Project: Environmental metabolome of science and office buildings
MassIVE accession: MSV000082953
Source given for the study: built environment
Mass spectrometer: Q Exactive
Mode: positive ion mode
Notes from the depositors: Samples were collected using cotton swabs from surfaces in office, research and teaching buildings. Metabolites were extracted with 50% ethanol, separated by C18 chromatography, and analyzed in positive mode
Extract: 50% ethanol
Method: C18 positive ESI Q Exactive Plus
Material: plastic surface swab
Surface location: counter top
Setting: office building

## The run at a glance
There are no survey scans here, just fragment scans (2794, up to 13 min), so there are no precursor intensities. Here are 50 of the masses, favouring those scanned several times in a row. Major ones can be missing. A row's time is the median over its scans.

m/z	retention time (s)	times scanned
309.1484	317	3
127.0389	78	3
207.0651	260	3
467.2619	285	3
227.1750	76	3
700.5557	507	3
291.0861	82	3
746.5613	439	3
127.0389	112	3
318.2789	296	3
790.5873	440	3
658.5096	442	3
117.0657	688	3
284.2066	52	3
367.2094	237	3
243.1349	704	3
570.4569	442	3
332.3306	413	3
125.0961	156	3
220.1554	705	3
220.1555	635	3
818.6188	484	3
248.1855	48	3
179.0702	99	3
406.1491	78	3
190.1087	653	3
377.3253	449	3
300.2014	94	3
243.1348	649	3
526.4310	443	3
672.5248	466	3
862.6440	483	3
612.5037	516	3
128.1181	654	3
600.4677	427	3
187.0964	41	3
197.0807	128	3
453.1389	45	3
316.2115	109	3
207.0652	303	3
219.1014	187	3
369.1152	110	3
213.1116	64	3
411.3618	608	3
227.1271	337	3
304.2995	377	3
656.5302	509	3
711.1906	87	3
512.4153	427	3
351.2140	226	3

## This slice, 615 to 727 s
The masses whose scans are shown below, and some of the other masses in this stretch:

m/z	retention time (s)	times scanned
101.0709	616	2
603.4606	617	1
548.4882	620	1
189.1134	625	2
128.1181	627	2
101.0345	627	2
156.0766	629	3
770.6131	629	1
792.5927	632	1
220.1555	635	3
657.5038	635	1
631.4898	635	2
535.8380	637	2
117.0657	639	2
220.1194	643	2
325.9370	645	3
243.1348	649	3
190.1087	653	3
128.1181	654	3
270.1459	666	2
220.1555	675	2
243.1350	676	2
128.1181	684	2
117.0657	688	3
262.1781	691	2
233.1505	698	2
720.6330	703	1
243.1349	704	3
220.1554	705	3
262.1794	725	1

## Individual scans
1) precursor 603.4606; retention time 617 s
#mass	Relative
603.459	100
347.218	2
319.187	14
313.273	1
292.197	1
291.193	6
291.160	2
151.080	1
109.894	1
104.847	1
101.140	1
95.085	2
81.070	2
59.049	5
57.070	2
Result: Fragments with one fitting formula: 95.085 C7H11+, 81.070 C6H9+, 59.049 C3H7O+, 57.070 C4H9+. No confident formula. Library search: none.

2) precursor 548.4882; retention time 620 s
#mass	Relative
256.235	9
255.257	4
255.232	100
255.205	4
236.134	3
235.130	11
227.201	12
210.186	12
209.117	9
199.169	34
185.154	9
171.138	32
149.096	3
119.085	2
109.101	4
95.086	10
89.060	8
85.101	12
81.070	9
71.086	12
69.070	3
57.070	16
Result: Formula candidates: C31H66NO6+, score 0.79. The first would be C31H62O6 as [M+NH4]+. Assuming C31H66NO6+: fragments: 255.232 C16H31O2+, 227.201 C14H27O2+, 210.186 C13H24NO+, 209.117 C12H17O3+, 199.169 C12H23O2+, 185.154 C11H21O2+, 171.138 C10H19O2+, 95.086 C7H11+, 85.101 C6H13+, 81.070 C6H9+, 71.086 C5H11+, 57.070 C4H9+. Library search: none.

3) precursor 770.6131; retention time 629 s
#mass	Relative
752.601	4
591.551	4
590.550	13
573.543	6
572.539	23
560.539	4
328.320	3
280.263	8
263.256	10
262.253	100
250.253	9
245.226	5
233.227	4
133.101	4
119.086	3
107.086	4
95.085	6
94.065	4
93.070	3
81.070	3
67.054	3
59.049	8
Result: Lipid HexCer 38:2;O3 (C44H83NO9, [M+H]+); chains and positions are not fixed. (p = 0.96).
Fragment ions: 59.049 = C3H7O+; 94.065 = C6H8N+; 95.085 = C7H11+; 133.101 = C10H13+; 245.226 = C18H29+; 250.253 = C17H32N+; 262.253 = C18H32N+; 280.263 = C18H34NO+; 572.539 = C38H70NO2+; 590.550 = C38H72NO3+; 752.601 = C44H82NO8+

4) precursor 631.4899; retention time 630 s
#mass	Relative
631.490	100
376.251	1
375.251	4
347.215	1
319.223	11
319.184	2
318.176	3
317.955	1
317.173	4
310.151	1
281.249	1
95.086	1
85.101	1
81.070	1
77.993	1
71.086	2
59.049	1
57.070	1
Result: Ion formula probably C37H68NaO6+.
Fragment ions: 57.070 = C4H9+; 59.049 = C3H7O+; 71.086 = C5H11+; 81.070 = C6H9+; 85.101 = C6H13+; 95.086 = C7H11+; 319.223 = C18H32NaO3+; 375.251 = C21H36NaO4+; 631.490 = C37H68NaO6+ (precursor)

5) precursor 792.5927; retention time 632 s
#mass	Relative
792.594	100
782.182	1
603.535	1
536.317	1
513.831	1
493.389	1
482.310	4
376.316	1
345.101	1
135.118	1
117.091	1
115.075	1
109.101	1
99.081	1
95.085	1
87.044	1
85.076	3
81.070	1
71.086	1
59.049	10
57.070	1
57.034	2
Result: Elutes with scan 3, and together they fit one molecule, C44H83NO9, as [M+H]+ there and [M+Na]+ here. From this scan alone: Fragments with one fitting formula: 117.091 C6H13O2+, 115.075 C6H11O2+, 109.101 C8H13+, 99.081 C6H11O+, 95.085 C7H11+, 87.044 C4H7O2+, 85.076 C4H9N2+, 81.070 C6H9+, 71.086 C5H11+, 59.049 C3H7O+, 57.070 C4H9+, 57.034 C3H5O+. No confident formula. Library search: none.

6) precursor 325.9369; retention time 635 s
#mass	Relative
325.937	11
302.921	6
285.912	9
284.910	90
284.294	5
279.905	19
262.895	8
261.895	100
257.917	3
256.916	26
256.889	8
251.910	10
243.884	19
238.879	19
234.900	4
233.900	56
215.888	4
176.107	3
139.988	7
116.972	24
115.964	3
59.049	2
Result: Likely inorganic or metal-containing ion. (p = 0.80)

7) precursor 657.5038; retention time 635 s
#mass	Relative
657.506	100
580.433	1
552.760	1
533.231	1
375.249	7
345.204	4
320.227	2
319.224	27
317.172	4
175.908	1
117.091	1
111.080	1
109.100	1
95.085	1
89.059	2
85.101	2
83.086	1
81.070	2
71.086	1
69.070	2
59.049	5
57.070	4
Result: Ion formula probably C39H70NaO6+.
Fragment ions: 57.070 = C4H9+; 59.049 = C3H7O+; 69.070 = C5H9+; 81.070 = C6H9+; 85.101 = C6H13+; 95.085 = C7H11+; 117.091 = C6H13O2+; 317.172 = C17H26NaO4+; 319.224 = C18H32NaO3+; 345.204 = C19H30NaO4+; 657.506 = C39H70NaO6+ (precursor)

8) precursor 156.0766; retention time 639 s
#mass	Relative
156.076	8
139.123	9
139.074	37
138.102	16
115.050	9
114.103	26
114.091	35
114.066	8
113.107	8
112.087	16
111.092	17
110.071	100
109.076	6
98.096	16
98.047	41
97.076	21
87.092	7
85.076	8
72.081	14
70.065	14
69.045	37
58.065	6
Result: Likely histidine, NC(Cc1c[nH]cn1)C(=O)O (C6H9N3O2, [M+H]+). (p = 0.75).
Candidates for C6H9N3O2 [M+H]+, with the chance of each: histidine, NC(Cc1c[nH]cn1)C(=O)O, p=0.75; not listed, p=0.25
Fragment ions: 58.065 = C3H8N+; 69.045 = C3H5N2+; 70.065 = C4H8N+; 72.081 = C4H10N+; 85.076 = C4H9N2+; 97.076 = C5H9N2+; 110.071 = C5H8N3+ histidine immonium; 112.087 = C5H10N3+; 114.066 = C4H8N3O+; 115.050 = C4H7N2O2+; 139.074 = C6H9N3O+•; 156.076 = C6H10N3O2+ (precursor)

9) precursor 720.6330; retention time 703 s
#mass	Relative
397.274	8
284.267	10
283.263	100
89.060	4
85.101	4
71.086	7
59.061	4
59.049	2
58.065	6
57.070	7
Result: [M+NH4]+ of C41H82O8; a weak lead is CCCCCCCCCCCCCCCC(=O)OCCOCCOCCOCCOCCOCCOCCCCCCCCCCCCC or something close to it. (p = 0.52).
Fragment ions: 57.070 = C4H9+; 71.086 = C5H11+; 85.101 = C6H13+; 283.263 = C18H35O2+

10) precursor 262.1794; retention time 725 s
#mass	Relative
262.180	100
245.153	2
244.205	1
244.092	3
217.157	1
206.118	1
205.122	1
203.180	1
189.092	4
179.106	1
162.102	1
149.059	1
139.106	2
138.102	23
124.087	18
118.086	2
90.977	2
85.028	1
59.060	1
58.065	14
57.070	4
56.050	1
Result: Composition C16H24NO2+; not identified further. A better scan would help confirm this.

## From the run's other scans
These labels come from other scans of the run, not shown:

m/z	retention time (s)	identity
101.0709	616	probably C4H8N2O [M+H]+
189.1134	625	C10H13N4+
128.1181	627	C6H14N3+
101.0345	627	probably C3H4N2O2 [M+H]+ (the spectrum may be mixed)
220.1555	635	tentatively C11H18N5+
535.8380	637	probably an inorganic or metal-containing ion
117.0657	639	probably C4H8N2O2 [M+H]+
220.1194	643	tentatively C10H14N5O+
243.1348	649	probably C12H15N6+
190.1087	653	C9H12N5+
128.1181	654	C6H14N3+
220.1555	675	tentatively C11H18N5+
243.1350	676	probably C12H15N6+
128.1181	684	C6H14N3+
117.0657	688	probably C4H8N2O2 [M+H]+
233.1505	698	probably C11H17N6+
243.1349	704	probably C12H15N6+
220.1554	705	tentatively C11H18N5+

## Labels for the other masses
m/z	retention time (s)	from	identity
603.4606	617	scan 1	unknown
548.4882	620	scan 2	unknown
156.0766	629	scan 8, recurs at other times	likely histidine, C6H9N3O2 [M+H]+ (perhaps background, or a peak's tail)
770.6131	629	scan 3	HexCer 38:2;O3, C44H83NO9 [M+H]+
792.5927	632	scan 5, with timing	probably [M+Na]+ of the molecule that gives 770.6131 (HexCer 38:2;O3)
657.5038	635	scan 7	tentatively C39H70NaO6+
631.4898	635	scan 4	tentatively C37H68NaO6+
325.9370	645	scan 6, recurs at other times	probably an inorganic or metal-containing ion (perhaps background, or a peak's tail)
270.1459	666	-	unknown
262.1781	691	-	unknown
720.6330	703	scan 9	tentatively CCCCCCCCCCCCCCCC(=O)OCCOCCOCCOCCOCCOCCOCCCCCCCCCCCCC or an isomer, C41H82O8 [M+NH4]+, usually a lab contaminant
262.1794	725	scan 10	probably C16H24NO2+

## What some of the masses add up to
- At 629 s, 2 masses probably come from one molecule, HexCer 38:2;O3 (C44H83NO9): 770.6131 [M+H]+ and 792.5927 [M+Na]+.